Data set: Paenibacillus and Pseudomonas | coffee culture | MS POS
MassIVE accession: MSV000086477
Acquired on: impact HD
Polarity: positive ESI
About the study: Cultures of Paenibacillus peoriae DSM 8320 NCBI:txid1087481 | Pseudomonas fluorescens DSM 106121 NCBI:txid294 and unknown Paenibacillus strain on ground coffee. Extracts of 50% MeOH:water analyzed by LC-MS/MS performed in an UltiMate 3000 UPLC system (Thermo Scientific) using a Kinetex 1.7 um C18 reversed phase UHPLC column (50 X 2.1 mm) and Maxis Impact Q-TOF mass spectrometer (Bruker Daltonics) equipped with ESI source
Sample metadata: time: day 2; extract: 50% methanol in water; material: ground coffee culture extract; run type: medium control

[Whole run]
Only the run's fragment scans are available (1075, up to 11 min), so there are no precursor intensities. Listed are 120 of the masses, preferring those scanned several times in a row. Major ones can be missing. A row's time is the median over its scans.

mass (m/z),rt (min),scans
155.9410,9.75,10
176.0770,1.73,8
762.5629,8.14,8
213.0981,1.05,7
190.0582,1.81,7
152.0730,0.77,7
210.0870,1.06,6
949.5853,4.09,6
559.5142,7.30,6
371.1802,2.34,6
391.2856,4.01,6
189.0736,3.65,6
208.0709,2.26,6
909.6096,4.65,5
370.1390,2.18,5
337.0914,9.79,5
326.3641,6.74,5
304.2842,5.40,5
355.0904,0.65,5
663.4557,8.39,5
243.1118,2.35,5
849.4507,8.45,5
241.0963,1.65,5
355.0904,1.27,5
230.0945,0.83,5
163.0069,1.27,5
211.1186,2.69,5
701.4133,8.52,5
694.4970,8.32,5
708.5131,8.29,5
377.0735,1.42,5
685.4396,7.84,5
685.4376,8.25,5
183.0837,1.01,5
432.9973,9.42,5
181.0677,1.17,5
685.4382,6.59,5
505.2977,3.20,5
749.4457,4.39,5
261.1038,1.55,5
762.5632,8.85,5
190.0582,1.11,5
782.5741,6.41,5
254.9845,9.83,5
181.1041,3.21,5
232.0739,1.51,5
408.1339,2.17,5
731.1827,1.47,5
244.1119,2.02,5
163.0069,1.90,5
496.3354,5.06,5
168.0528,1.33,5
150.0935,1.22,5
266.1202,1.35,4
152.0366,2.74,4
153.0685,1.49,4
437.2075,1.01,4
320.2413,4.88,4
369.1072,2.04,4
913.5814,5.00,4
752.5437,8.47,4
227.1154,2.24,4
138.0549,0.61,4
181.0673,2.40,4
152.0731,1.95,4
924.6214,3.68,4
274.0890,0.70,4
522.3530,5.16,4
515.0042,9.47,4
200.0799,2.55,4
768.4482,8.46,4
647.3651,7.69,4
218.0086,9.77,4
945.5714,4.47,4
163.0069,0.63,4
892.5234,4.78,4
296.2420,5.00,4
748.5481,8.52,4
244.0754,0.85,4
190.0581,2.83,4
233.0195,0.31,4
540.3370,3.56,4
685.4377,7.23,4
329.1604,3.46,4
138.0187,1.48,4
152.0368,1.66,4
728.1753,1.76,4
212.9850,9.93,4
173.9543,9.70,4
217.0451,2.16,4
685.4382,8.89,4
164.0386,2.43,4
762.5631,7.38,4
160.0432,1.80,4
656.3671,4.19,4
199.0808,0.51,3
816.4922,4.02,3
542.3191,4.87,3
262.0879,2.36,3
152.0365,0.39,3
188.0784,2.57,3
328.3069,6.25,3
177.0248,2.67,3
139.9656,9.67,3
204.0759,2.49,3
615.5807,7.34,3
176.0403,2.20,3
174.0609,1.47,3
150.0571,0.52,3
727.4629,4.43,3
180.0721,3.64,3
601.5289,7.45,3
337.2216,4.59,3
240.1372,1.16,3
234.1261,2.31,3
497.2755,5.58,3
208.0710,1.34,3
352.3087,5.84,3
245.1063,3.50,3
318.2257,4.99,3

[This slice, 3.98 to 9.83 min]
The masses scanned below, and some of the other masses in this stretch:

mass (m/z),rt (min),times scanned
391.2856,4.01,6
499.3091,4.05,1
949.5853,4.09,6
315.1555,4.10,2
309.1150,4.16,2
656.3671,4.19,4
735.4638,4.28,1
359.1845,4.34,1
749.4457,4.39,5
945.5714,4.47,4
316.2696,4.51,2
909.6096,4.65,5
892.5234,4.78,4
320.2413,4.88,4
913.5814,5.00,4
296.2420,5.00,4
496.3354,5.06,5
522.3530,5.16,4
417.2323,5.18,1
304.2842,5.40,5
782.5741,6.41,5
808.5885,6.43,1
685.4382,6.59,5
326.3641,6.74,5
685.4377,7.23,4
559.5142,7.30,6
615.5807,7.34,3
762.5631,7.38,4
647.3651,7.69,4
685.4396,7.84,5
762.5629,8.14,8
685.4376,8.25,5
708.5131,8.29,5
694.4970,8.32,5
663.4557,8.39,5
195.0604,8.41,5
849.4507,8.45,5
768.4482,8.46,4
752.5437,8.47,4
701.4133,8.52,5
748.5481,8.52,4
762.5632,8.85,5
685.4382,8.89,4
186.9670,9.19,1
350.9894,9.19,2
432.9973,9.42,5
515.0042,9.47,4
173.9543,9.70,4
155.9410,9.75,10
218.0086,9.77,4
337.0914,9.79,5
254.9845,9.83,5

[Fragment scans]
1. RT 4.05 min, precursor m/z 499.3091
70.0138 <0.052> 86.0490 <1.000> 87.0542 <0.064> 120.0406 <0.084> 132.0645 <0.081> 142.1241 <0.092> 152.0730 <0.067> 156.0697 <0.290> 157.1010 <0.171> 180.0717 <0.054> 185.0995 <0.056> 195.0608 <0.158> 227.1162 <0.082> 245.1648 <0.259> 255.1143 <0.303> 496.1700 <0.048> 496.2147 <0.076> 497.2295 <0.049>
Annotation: Small ions: 157.1010 C12H13+, 132.0645 C5H10NO3+. Formula: undetermined. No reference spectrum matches.

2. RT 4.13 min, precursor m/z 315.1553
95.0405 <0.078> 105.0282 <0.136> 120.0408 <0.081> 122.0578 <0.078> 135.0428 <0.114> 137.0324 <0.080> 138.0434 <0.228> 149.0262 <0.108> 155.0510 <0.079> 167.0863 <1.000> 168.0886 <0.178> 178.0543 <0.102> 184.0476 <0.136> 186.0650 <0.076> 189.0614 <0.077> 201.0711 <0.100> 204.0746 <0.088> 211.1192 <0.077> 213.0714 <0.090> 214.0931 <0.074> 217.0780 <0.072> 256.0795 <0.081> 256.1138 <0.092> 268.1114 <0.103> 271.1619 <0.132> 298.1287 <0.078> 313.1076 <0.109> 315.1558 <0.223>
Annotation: Ranked ion formulas (unconfirmed): C14H23N2O6+, score 0.34. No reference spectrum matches.

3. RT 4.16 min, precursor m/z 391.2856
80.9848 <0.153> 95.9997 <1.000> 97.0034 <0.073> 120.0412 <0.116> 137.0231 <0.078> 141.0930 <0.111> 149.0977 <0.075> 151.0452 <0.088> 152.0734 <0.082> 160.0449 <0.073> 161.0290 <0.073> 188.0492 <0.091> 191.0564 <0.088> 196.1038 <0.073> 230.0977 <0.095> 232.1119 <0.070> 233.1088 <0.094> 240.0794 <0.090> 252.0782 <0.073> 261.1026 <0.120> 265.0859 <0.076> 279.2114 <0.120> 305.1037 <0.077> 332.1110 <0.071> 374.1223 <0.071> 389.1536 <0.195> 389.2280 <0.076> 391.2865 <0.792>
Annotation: Best ion formula, uncertain: C24H39O4+.

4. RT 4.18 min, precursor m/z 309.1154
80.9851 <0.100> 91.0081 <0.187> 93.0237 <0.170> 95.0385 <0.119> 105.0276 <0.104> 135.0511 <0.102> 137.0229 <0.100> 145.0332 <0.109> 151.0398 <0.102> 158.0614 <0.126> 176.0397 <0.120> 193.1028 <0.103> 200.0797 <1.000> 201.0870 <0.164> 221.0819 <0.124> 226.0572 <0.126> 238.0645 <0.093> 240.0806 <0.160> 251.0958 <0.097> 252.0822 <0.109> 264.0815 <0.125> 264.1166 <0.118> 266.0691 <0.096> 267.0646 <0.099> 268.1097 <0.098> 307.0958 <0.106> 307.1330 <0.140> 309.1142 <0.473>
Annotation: Best ion formula, uncertain: C19H17O4+. A better scan would help confirm this. Some main peaks are unassigned, so the spectrum may be mixed.

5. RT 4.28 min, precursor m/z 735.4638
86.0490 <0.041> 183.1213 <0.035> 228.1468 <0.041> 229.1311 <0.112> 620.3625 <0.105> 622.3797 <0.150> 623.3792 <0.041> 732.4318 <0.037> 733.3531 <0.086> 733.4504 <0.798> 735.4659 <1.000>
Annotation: Ranked ion formulas (unconfirmed): C36H67N2O13+, score 0.30. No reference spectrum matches.

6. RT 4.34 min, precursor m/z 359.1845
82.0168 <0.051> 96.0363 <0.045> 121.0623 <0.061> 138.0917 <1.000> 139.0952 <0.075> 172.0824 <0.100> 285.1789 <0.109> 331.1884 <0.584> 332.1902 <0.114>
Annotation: Mass differences fit CO to 331.1884. Formula: undetermined. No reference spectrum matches.

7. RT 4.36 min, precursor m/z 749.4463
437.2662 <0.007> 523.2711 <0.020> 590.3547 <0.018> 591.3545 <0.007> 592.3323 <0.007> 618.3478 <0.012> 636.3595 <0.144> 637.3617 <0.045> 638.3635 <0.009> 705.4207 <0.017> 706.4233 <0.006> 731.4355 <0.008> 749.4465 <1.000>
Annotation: Formula: undetermined. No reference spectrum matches.

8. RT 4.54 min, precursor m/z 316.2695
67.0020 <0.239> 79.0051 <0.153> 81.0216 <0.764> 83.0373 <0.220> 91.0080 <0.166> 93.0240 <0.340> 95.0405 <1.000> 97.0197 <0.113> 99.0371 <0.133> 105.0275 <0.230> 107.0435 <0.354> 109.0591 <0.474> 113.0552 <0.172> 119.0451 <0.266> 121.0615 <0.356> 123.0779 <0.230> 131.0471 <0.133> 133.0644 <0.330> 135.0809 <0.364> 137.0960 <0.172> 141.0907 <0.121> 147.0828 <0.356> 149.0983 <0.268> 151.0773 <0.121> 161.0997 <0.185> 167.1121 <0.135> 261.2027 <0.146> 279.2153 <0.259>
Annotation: Formula: undetermined. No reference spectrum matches.

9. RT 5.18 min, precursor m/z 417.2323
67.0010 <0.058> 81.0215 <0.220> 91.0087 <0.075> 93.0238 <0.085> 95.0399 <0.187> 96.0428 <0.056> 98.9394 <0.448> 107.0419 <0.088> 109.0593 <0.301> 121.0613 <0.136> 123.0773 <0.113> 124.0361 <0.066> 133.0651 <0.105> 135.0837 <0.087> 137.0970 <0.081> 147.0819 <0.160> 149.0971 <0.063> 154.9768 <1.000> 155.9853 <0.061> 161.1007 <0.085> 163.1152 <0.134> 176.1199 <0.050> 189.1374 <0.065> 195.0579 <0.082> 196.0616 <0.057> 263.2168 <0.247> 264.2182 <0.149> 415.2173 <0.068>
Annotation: Small ions: 149.0971 C10H13O+, 137.0970 C9H13O+. Formula: undetermined. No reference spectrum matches.

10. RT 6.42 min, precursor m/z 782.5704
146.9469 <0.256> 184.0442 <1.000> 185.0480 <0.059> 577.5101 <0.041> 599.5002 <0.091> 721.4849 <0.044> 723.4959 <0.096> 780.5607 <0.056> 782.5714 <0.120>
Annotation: Best ion formula, uncertain: C44H81NO8P+. This ion alone may not settle the call.

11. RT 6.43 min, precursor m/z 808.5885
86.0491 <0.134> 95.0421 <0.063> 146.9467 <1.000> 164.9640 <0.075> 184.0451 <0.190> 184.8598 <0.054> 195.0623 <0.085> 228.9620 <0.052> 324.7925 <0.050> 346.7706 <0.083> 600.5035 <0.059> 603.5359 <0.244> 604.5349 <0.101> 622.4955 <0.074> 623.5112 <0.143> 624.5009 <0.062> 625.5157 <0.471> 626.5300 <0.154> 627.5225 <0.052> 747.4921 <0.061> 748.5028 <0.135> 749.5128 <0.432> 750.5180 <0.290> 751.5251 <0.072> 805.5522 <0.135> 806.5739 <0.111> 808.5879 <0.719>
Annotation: A weak lead: PC 36:2, C44H84NO8P, [M+Na]+.
Peak formulas, by exact mass:
  m/z 146.9467 C3O5P+
  m/z 195.0623 C8H12NaO4+
  m/z 623.5112 C36H73NaO4P+
  m/z 749.5128 C41H75NaO8P+
  m/z 750.5180 C41H76NaO8P+•
  m/z 751.5251 C41H77NaO8P+
  m/z 808.5879 precursor

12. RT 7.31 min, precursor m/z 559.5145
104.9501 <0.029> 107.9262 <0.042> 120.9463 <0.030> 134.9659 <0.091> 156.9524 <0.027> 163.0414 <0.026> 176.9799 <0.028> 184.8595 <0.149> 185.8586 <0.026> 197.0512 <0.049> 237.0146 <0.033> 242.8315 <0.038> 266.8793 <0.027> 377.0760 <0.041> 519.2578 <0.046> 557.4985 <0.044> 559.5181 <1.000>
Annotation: Likely inorganic or metal-containing ion. A better scan would help confirm this.

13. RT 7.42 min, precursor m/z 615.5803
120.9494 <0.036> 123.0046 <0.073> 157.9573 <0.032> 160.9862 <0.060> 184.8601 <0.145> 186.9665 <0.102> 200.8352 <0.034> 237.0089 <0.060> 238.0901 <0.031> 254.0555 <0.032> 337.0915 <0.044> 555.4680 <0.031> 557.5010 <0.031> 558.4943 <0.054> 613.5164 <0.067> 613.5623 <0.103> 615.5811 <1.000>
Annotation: Likely inorganic or metal-containing ion. A better scan would help confirm this.

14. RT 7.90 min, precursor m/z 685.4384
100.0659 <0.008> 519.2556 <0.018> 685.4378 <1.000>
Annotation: Best ion formula, uncertain: C42H63NaO4P+. This ion alone may not settle the call.

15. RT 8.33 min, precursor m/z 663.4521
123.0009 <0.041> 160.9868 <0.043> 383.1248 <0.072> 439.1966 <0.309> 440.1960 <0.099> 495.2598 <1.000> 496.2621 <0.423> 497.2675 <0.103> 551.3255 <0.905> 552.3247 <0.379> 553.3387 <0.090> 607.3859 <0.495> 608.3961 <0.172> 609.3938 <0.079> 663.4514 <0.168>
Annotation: Best ion formula, uncertain: C42H64O4P+. This ion alone may not settle the call. Some main peaks are unassigned, so the spectrum may be mixed.

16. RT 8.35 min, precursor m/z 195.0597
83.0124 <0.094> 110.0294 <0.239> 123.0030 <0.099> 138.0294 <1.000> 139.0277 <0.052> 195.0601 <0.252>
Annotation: Formula: undetermined. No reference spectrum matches.

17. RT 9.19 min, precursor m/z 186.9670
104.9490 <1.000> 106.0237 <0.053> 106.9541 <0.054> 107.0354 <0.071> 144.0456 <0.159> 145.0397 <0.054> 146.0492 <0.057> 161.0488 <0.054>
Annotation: Likely inorganic or metal-containing ion. A better scan would help confirm this.

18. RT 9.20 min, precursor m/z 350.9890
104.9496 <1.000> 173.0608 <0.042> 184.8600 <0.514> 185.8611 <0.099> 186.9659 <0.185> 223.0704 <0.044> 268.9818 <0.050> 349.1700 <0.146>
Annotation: Likely inorganic or metal-containing ion.

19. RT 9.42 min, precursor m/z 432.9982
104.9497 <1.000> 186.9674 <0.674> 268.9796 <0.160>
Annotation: Likely inorganic or metal-containing ion.

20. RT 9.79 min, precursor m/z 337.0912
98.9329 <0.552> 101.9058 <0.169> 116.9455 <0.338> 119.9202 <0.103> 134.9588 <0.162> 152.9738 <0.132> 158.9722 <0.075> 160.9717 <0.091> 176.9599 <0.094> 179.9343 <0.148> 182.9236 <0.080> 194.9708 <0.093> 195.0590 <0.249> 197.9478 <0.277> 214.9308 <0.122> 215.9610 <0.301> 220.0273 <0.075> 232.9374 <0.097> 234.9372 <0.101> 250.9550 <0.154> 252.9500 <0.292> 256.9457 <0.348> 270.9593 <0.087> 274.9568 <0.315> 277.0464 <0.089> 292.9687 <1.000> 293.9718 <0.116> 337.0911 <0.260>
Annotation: Likely metal adduct ion.

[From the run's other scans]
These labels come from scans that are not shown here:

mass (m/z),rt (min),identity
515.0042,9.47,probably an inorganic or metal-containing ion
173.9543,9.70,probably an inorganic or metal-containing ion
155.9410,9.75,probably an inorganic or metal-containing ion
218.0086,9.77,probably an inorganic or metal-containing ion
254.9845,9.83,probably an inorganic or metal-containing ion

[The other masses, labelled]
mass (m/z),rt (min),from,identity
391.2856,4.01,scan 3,tentatively C24H39O4+
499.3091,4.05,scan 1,no label
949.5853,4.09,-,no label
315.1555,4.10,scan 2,no label
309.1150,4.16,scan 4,tentatively C19H17O4+ (the spectrum may be mixed)
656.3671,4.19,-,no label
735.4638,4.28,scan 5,no label
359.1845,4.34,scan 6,no label
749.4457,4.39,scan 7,no label
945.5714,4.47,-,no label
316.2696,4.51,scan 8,no label
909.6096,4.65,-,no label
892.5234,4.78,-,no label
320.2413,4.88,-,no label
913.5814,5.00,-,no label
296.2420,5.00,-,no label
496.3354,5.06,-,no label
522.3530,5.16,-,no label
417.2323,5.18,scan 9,no label
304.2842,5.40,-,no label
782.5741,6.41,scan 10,tentatively C44H81NO8P+
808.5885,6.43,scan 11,"tentatively PC 36:2, C44H84NO8P [M+Na]+"
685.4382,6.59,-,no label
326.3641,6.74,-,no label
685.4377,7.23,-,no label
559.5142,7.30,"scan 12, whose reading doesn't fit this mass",no label
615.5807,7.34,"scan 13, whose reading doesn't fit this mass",no label
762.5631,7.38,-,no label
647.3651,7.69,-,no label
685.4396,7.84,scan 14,tentatively C42H63NaO4P+
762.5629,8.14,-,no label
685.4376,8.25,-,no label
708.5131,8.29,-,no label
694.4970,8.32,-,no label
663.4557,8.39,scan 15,tentatively C42H64O4P+ (the spectrum may be mixed)
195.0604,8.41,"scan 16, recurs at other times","no label (perhaps background, or a peak's tail)"
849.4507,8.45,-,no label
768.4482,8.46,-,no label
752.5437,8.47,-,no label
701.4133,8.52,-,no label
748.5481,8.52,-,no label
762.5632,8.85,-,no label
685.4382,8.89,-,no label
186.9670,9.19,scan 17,probably an inorganic or metal-containing ion
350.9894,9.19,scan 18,probably an inorganic or metal-containing ion
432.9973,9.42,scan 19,probably an inorganic or metal-containing ion
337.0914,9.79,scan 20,probably a metal adduct ion